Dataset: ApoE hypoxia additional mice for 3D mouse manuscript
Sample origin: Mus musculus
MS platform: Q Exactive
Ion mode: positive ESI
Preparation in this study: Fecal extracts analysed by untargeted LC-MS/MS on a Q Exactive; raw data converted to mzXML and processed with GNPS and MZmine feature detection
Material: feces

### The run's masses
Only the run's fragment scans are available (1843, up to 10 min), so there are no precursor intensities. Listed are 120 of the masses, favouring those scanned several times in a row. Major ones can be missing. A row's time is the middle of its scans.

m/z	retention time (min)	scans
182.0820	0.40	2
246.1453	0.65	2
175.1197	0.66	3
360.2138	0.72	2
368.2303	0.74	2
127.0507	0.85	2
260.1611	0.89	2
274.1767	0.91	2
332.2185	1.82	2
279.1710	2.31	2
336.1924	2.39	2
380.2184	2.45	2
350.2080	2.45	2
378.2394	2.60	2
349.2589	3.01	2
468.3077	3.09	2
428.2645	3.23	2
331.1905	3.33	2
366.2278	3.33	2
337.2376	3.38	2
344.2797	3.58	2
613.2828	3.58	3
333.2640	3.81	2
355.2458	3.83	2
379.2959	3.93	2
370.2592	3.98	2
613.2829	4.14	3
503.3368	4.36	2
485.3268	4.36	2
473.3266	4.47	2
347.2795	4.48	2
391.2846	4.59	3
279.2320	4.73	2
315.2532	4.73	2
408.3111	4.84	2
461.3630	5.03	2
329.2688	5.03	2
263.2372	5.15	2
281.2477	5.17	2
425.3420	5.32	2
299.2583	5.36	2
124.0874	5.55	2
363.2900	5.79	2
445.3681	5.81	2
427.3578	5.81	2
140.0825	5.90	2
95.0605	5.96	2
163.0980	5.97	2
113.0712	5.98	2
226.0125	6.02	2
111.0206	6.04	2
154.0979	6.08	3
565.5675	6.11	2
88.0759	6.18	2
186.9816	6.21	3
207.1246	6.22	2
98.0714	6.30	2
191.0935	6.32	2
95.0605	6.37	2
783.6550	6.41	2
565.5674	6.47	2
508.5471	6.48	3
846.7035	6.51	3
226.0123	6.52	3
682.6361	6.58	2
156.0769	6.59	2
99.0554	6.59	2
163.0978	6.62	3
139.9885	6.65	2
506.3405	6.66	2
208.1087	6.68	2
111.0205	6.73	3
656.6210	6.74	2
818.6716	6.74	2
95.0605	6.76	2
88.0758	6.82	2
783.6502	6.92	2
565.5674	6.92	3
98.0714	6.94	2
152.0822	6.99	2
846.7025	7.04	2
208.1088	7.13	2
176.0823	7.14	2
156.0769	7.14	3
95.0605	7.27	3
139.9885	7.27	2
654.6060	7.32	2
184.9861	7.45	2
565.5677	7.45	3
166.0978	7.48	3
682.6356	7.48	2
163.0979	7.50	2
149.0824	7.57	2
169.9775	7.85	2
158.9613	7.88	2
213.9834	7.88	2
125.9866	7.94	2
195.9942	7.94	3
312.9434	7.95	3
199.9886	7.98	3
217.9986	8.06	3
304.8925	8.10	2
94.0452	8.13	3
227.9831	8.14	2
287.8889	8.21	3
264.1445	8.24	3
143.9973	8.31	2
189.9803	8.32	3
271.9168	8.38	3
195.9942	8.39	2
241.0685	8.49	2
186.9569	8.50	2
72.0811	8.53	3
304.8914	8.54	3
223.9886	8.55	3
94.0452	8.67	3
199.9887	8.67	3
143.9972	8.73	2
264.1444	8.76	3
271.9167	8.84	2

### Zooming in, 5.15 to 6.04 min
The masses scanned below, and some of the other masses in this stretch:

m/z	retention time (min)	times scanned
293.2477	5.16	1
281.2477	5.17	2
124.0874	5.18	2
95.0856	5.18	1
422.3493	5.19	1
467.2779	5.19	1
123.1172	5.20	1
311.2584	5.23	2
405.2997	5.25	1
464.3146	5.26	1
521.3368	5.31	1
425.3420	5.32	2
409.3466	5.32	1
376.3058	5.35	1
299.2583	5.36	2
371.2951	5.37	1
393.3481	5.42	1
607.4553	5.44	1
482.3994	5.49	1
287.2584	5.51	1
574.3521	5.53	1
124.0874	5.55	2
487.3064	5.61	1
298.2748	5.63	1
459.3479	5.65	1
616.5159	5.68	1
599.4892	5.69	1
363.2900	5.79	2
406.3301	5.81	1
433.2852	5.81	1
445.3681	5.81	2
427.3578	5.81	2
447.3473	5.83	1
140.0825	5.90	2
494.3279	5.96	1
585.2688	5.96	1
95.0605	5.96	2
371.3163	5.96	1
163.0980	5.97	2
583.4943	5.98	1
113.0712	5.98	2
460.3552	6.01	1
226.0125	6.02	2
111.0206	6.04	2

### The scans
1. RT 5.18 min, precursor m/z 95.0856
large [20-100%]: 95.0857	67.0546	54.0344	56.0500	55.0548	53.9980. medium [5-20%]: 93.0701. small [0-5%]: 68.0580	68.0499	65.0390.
Ion formula C7H11+; adduct and structure open.

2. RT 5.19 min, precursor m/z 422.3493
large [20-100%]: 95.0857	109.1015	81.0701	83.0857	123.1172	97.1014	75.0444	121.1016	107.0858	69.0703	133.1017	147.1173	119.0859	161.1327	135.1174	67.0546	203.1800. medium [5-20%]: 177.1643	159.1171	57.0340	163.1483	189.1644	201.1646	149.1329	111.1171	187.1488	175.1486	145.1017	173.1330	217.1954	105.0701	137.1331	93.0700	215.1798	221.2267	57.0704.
Ion C22H48NO6+, likely [M+NH4]+ of C22H44O6; structure open. This scan alone may not settle the call. Confidence 0.76.
Peak assignments:
  m/z 57.0340 C3H5O+
  m/z 57.0704 C4H9+
  m/z 67.0546 C5H7+
  m/z 69.0703 C5H9+
  m/z 75.0444 C3H7O2+
  m/z 81.0701 C6H9+
  m/z 83.0857 C6H11+
  m/z 93.0700 C7H9+
  m/z 95.0857 C7H11+
  m/z 97.1014 C7H13+
  m/z 105.0701 C8H9+
  m/z 107.0858 C8H11+
  m/z 109.1015 C8H13+
  m/z 111.1171 C8H15+
  m/z 119.0859 C9H11+
  m/z 123.1172 C9H15+
  m/z 133.1017 C10H13+
  m/z 135.1174 C10H15+
  m/z 137.1331 C10H17+
  m/z 145.1017 C11H13+
  m/z 147.1173 C11H15+
  m/z 149.1329 C11H17+
  m/z 159.1171 C12H15+
  m/z 161.1327 C12H17+
  m/z 163.1483 C12H19+
  m/z 173.1330 C13H17+
  m/z 175.1486 C13H19+
  m/z 177.1643 C13H21+
  m/z 187.1488 C14H19+
  m/z 189.1644 C14H21+
  m/z 201.1646 C15H21+
  m/z 203.1800 C15H23+
  m/z 215.1798 C16H23+
  m/z 217.1954 C16H25+
  m/z 221.2267 C16H29+

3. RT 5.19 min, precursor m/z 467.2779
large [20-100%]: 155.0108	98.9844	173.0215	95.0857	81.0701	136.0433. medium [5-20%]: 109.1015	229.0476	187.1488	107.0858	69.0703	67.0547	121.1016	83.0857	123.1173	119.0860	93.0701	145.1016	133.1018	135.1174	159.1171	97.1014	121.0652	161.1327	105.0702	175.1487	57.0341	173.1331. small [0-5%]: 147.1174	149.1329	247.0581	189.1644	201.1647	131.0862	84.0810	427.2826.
Ion C22H44O8P+, likely [M+H]+ of C22H43O8P; structure open. Confidence 0.89. Class: Glycerophospholipids.
Peak assignments:
  m/z 57.0341 C3H5O+
  m/z 67.0547 C5H7+
  m/z 69.0703 C5H9+
  m/z 81.0701 C6H9+
  m/z 83.0857 C6H11+
  m/z 93.0701 C7H9+
  m/z 95.0857 C7H11+
  m/z 97.1014 C7H13+
  m/z 98.9844 H4O4P+
  m/z 105.0702 C8H9+
  m/z 107.0858 C8H11+
  m/z 109.1015 C8H13+
  m/z 119.0860 C9H11+
  m/z 121.0652 C8H9O+
  m/z 123.1173 C9H15+
  m/z 133.1018 C10H13+
  m/z 135.1174 C10H15+
  m/z 145.1016 C11H13+
  m/z 147.1174 C11H15+
  m/z 149.1329 C11H17+
  m/z 155.0108 C3H8O5P+
  m/z 159.1171 C12H15+
  m/z 161.1327 C12H17+
  m/z 173.0215 C3H10O6P+
  m/z 173.1331 C13H17+
  m/z 175.1487 C13H19+
  m/z 187.1488 C14H19+
  m/z 229.0476 C6H14O7P+
  m/z 247.0581 C6H16O8P+

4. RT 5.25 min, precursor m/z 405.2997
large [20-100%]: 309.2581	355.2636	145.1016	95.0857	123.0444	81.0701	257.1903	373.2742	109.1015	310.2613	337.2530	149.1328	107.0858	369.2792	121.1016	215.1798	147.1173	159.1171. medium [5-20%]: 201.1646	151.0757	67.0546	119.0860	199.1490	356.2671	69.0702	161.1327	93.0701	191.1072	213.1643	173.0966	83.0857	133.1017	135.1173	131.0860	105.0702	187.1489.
Level 3: C25H40O4 | [M+H]+ | methyl (3alpha)-3-hydroxy-12-oxocholan-24-oate or isomer | COC(=O)CCC(C)C1CCC2C3CCC4CC(O)CCC4(C)C3CC(=O)C12C.
Peak assignments:
  m/z 81.0701 C6H9+
  m/z 93.0701 C7H9+
  m/z 95.0857 C7H11+
  m/z 105.0702 C8H9+
  m/z 107.0858 C8H11+
  m/z 109.1015 C8H13+
  m/z 119.0860 C9H11+
  m/z 131.0860 C10H11+
  m/z 133.1017 C10H13+
  m/z 135.1173 C10H15+
  m/z 145.1016 C11H13+
  m/z 147.1173 C11H15+
  m/z 149.1328 C11H17+
  m/z 159.1171 C12H15+
  m/z 161.1327 C12H17+
  m/z 187.1489 C14H19+
  m/z 199.1490 C15H19+
  m/z 201.1646 C15H21+
  m/z 213.1643 C16H21+ loss of C9H20O4
  m/z 215.1798 C16H23+ loss of C9H18O4
  m/z 309.2581 C23H33+
  m/z 337.2530 C24H33O+
  m/z 355.2636 C24H35O2+
  m/z 369.2792 C25H37O2+ loss of 2 H2O
  m/z 373.2742 C24H37O3+ loss of CH4O

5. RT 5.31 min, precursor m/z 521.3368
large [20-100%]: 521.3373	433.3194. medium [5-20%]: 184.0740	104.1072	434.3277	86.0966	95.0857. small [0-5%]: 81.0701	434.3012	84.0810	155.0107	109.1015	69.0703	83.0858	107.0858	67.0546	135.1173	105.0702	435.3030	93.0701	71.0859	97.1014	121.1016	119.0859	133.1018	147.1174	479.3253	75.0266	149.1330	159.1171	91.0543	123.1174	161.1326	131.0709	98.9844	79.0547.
Fragments with one fitting formula: 159.1171 C12H15+, 149.1330 C11H17+, 147.1174 C11H15+, 135.1173 C10H15+, 133.1018 C10H13+, 123.1174 C9H15+, 119.0859 C9H11+, 109.1015 C8H13+, 107.0858 C8H11+, 105.0702 C8H9+, 104.1072 C5H14NO+, 97.1014 C7H13+, 95.0857 C7H11+, 93.0701 C7H9+, 91.0543 C7H7+, 86.0966 C5H12N+, 84.0810 C5H10N+, 83.0858 C6H11+, 81.0701 C6H9+, 71.0859 C5H11+, 69.0703 C5H9+, 67.0546 C5H7+. Commonly read as 104.1072 (choline), though other structures fit. Tentative formulas, best first: C25H50N2O7P+, score 0.15. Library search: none.

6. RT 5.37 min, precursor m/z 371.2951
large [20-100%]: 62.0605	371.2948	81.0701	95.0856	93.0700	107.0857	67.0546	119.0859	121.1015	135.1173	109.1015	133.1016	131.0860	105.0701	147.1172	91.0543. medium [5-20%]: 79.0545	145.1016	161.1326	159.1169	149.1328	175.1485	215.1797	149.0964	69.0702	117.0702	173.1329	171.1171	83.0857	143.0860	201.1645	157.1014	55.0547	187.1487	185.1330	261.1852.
Ion formula C25H39O2+; adduct and structure open. Confidence 1.00. Class: Steroids and steroid derivatives.
Chance of each structure for C25H42O4 [M+H-2H2O]+:
  Methyl Deoxycholate, COC(=O)CCC(C)C1CCC2C3CCC4CC(O)CCC4(C)C3CC(O)C12C, p=8%
  COC(=O)CCC(C)C1CCC2C3CCC4CC(O)CCC4(C)C3C(O)CC12C, p=3%
  other, p=89%
Peak assignments:
  m/z 55.0547 C4H7+
  m/z 67.0546 C5H7+
  m/z 69.0702 C5H9+
  m/z 79.0545 C6H7+
  m/z 81.0701 C6H9+
  m/z 83.0857 C6H11+
  m/z 91.0543 C7H7+
  m/z 93.0700 C7H9+
  m/z 95.0856 C7H11+
  m/z 105.0701 C8H9+
  m/z 107.0857 C8H11+
  m/z 109.1015 C8H13+
  m/z 117.0702 C9H9+
  m/z 119.0859 C9H11+
  m/z 131.0860 C10H11+
  m/z 133.1016 C10H13+
  m/z 135.1173 C10H15+
  m/z 143.0860 C11H11+
  m/z 145.1016 C11H13+
  m/z 147.1172 C11H15+
  m/z 149.0964 C10H13O+
  m/z 149.1328 C11H17+
  m/z 157.1014 C12H13+
  m/z 159.1169 C12H15+
  m/z 161.1326 C12H17+
  m/z 171.1171 C13H15+
  m/z 173.1329 C13H17+ loss of C12H22O2
  m/z 175.1485 C13H19+ loss of C12H20O2
  m/z 185.1330 C14H17+ loss of C11H22O2
  m/z 187.1487 C14H19+ loss of C11H20O2
  m/z 201.1645 C15H21+ loss of C10H18O2
  m/z 215.1797 C16H23+ loss of C9H16O2
  m/z 261.1852 C17H25O2+ loss of C8H14
  m/z 371.2948 precursor

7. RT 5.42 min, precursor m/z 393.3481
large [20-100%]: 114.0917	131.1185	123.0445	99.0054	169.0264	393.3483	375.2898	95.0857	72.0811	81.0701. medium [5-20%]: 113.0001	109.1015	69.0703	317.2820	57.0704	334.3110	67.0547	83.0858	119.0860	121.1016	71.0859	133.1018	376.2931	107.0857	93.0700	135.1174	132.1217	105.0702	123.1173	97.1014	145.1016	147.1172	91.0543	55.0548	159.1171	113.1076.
Ion formula probably C24H45N2O2+. Confidence 0.70.
Peak assignments:
  m/z 55.0548 C4H7+
  m/z 57.0704 C4H9+
  m/z 67.0547 C5H7+
  m/z 69.0703 C5H9+
  m/z 71.0859 C5H11+
  m/z 72.0811 C4H10N+
  m/z 81.0701 C6H9+
  m/z 83.0858 C6H11+
  m/z 91.0543 C7H7+
  m/z 93.0700 C7H9+
  m/z 95.0857 C7H11+
  m/z 97.1014 C7H13+
  m/z 105.0702 C8H9+
  m/z 107.0857 C8H11+
  m/z 109.1015 C8H13+
  m/z 113.1076 C6H13N2+
  m/z 114.0917 C6H12NO+
  m/z 119.0860 C9H11+
  m/z 123.0445 C7H7O2+
  m/z 123.1173 C9H15+
  m/z 131.1185 C6H15N2O+
  m/z 133.1018 C10H13+
  m/z 135.1174 C10H15+
  m/z 145.1016 C11H13+
  m/z 147.1172 C11H15+
  m/z 159.1171 C12H15+
  m/z 334.3110 C22H40NO+ loss of C2H5NO
  m/z 393.3483 precursor

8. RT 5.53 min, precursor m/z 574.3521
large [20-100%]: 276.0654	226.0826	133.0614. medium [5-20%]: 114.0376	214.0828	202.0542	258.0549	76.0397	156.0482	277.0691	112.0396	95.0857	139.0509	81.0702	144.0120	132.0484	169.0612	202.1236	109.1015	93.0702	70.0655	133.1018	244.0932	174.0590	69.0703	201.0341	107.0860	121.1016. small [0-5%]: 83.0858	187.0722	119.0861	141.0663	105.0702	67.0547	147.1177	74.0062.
Fragments with one fitting formula: 169.0612 C7H9N2O3+, 139.0509 C6H7N2O2+, 133.1018 C10H13+, 112.0396 C5H6NO2+, 109.1015 C8H13+, 107.0860 C8H11+, 95.0857 C7H11+, 93.0702 C7H9+, 81.0702 C6H9+, 76.0397 C2H6NO2+, 70.0655 C4H8N+, 69.0703 C5H9+. Formula: undetermined. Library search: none.

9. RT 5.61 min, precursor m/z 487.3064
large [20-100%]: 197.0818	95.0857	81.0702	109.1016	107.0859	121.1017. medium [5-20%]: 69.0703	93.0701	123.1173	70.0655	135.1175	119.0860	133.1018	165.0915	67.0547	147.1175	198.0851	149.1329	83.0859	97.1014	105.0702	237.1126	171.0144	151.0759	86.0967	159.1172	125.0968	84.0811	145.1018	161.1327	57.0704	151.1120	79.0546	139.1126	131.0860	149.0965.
Fragments with one fitting formula: 161.1327 C12H17+, 159.1172 C12H15+, 151.1120 C10H15O+, 149.1329 C11H17+, 149.0965 C10H13O+, 147.1175 C11H15+, 145.1018 C11H13+, 139.1126 C9H15O+, 135.1175 C10H15+, 133.1018 C10H13+, 131.0860 C10H11+, 125.0968 C8H13O+, 123.1173 C9H15+, 119.0860 C9H11+, 109.1016 C8H13+, 107.0859 C8H11+, 105.0702 C8H9+, 97.1014 C7H13+, 95.0857 C7H11+, 93.0701 C7H9+, 86.0967 C5H12N+, 84.0811 C5H10N+, 83.0859 C6H11+, 81.0702 C6H9+, 79.0546 C6H7+, 70.0655 C4H8N+, 69.0703 C5H9+, 67.0547 C5H7+, 57.0704 C4H9+. Commonly read as 70.0655 (proline immonium), though other structures fit. Formula: undetermined. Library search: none.

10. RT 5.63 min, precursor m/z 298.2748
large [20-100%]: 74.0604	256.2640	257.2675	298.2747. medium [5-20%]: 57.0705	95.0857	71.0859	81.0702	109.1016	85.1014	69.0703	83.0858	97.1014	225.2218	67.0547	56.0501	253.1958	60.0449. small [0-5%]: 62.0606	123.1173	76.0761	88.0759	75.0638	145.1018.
Ion formula probably C18H36NO2+. Confidence 0.69.
Chance of each structure for C18H35NO2 [M+H]+:
  N-acetylhexadecanamide, CCCCCCCCCCCCCCCC(=O)NC(C)=O, p=17%
  other, p=83%
Peak assignments:
  m/z 56.0501 C3H6N+
  m/z 57.0705 C4H9+
  m/z 60.0449 C2H6NO+
  m/z 62.0606 C2H8NO+
  m/z 67.0547 C5H7+
  m/z 69.0703 C5H9+
  m/z 71.0859 C5H11+
  m/z 74.0604 C3H8NO+
  m/z 76.0761 C3H10NO+
  m/z 81.0702 C6H9+
  m/z 83.0858 C6H11+
  m/z 85.1014 C6H13+
  m/z 95.0857 C7H11+
  m/z 97.1014 C7H13+
  m/z 109.1016 C8H13+ loss of C10H23NO2
  m/z 123.1173 C9H15+ loss of C9H21NO2
  m/z 225.2218 C15H29O+ loss of C3H7NO
  m/z 256.2640 C16H34NO+ loss of C2H2O
  m/z 298.2747 precursor

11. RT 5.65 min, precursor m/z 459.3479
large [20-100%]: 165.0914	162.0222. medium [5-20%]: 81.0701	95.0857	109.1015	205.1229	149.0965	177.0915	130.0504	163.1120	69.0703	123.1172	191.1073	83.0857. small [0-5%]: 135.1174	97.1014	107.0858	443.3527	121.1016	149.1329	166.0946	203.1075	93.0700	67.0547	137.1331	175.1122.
Ion C29H47O4+, likely [M+H]+ of C29H46O4; structure open. Confidence 0.70. Class: Prenol lipids.
Chance of each structure for C29H46O4 [M+H]+:
  CC(=CCCC(C)CCCC(C)CCCC1(C)CCc2c(C)c(O)c(C)c(C)c2O1)C(=O)O (in silico), p=14%
  Cc1c(C)c2c(c(C=O)c1O)CCC(C)(C(=O)CCC(C)CCCC(C)CCCC(C)C)O2, p=10%
  other, p=76%
Peak assignments:
  m/z 69.0703 C5H9+
  m/z 81.0701 C6H9+
  m/z 83.0857 C6H11+
  m/z 95.0857 C7H11+
  m/z 97.1014 C7H13+
  m/z 107.0858 C8H11+
  m/z 109.1015 C8H13+
  m/z 123.1172 C9H15+
  m/z 135.1174 C10H15+
  m/z 149.0965 C10H13O+
  m/z 163.1120 C11H15O+
  m/z 165.0914 C10H13O2+
  m/z 177.0915 C11H13O2+
  m/z 191.1073 C12H15O2+
  m/z 205.1229 C13H17O2+

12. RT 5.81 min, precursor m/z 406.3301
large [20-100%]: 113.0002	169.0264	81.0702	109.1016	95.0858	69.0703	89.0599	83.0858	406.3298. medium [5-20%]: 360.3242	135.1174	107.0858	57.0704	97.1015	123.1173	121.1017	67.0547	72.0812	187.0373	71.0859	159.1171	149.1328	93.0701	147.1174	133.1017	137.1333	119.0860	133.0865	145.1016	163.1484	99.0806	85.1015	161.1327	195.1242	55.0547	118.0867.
Neutral losses: CH2O2 to 360.3242. Fragments with one fitting formula: 163.1484 C12H19+, 161.1327 C12H17+, 159.1171 C12H15+, 149.1328 C11H17+, 147.1174 C11H15+, 145.1016 C11H13+, 137.1333 C10H17+, 135.1174 C10H15+, 133.1017 C10H13+, 133.0865 C6H13O3+, 123.1173 C9H15+, 119.0860 C9H11+, 118.0867 C5H12NO2+, 109.1016 C8H13+, 107.0858 C8H11+, 99.0806 C6H11O+, 97.1015 C7H13+, 95.0858 C7H11+, 93.0701 C7H9+, 89.0599 C4H9O2+, 85.1015 C6H13+, 83.0858 C6H11+, 81.0702 C6H9+, 72.0812 C4H10N+, 71.0859 C5H11+, 69.0703 C5H9+, 67.0547 C5H7+, 57.0704 C4H9+, 55.0547 C4H7+. Commonly read as 89.0599 (polyethylene glycol unit), though other structures fit. Formula: undetermined. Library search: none.

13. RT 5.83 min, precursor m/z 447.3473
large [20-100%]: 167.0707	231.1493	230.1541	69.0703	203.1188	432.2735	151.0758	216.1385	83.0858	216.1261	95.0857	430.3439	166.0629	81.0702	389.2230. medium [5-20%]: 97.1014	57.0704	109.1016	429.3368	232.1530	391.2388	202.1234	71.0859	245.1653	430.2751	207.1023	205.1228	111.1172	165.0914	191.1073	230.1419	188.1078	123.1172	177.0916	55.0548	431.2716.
Ion formula probably C28H47O4+. Confidence 0.53.
Peak assignments:
  m/z 55.0548 C4H7+
  m/z 57.0704 C4H9+
  m/z 69.0703 C5H9+
  m/z 71.0859 C5H11+
  m/z 81.0702 C6H9+
  m/z 83.0858 C6H11+
  m/z 95.0857 C7H11+
  m/z 97.1014 C7H13+
  m/z 109.1016 C8H13+
  m/z 111.1172 C8H15+
  m/z 123.1172 C9H15+
  m/z 151.0758 C9H11O2+
  m/z 165.0914 C10H13O2+
  m/z 166.0629 C9H10O3+•
  m/z 167.0707 C9H11O3+
  m/z 177.0916 C11H13O2+
  m/z 191.1073 C12H15O2+
  m/z 207.1023 C12H15O3+
  m/z 429.3368 C28H45O3+ loss of H2O
  m/z 430.3439 C28H46O3+•

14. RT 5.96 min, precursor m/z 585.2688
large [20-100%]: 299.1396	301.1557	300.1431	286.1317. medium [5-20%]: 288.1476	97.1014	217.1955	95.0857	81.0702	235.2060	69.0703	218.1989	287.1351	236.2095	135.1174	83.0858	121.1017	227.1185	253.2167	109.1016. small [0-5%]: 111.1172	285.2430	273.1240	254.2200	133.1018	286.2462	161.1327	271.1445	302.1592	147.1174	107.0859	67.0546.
Fragments with one fitting formula: 135.1174 C10H15+, 109.1016 C8H13+, 97.1014 C7H13+, 95.0857 C7H11+, 83.0858 C6H11+, 81.0702 C6H9+, 69.0703 C5H9+. Formula: undetermined. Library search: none.

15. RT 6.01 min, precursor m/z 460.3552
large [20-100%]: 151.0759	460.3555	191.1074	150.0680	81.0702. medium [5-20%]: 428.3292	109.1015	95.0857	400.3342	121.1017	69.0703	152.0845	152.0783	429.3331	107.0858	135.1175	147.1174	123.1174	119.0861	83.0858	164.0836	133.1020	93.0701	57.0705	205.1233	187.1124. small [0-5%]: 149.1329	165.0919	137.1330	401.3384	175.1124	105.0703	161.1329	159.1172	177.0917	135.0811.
Neutral losses: CH4O to 428.3292, C2H4O2 to 400.3342. Tentative formulas, best first: C25H51NO4P+, score 0.83. The first would be C25H50NO4P as [M+H]+. If C25H51NO4P+: fragment formulas: 428.3292 C24H47NO3P+, 187.1124 C13H15O+, 175.1124 C12H15O+, 161.1329 C12H17+, 159.1172 C12H15+, 149.1329 C11H17+, 147.1174 C11H15+, 137.1330 C10H17+, 135.1175 C10H15+, 133.1020 C10H13+, 123.1174 C9H15+, 119.0861 C9H11+, 109.1015 C8H13+, 107.0858 C8H11+, 105.0703 C8H9+, 95.0857 C7H11+, 93.0701 C7H9+, 83.0858 C6H11+, 81.0702 C6H9+, 69.0703 C5H9+, 57.0705 C4H9+. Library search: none.

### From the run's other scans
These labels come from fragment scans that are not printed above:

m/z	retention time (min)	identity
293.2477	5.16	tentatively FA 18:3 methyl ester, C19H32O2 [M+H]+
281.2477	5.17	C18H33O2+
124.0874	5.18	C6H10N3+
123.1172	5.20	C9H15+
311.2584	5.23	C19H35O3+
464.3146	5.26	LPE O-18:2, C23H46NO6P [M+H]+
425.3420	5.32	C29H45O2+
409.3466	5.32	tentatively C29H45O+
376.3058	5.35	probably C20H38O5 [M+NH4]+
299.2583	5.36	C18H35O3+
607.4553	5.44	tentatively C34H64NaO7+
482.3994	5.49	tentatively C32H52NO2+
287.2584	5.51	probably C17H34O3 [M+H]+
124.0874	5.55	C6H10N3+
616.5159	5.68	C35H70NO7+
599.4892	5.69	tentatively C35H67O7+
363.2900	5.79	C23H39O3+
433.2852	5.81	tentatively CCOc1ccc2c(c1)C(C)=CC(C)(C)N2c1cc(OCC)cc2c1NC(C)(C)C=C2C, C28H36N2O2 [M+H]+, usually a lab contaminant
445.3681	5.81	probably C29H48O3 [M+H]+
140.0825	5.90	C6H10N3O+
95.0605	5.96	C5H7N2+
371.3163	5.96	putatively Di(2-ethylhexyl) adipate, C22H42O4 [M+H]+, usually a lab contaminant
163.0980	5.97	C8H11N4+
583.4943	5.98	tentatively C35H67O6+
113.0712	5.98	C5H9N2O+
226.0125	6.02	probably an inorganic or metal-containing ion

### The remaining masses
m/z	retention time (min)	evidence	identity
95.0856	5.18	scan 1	probably C7H11+
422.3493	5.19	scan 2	probably C22H44O6 [M+NH4]+
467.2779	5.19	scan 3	probably C22H43O8P [M+H]+
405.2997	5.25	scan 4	tentatively methyl (3alpha)-3-hydroxy-12-oxocholan-24-oate or an isomer, C25H40O4 [M+H]+
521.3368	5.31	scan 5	no label
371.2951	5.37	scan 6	C25H39O2+
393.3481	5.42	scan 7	tentatively C24H45N2O2+
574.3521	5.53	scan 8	no label
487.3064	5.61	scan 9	no label
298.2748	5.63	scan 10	tentatively C18H36NO2+
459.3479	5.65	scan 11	probably C29H46O4 [M+H]+
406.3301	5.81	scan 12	no label
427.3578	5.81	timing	probably [M+H-H2O]+ of the molecule that gives 445.3681 (C29H48O3)
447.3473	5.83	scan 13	tentatively C28H47O4+
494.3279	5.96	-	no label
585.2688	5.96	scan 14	no label
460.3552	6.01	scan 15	no label
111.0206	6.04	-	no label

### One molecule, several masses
- At 5.81 min, 2 masses probably come from one molecule, C29H48O3: 445.3681 [M+H]+ and 427.3578 [M+H-H2O]+.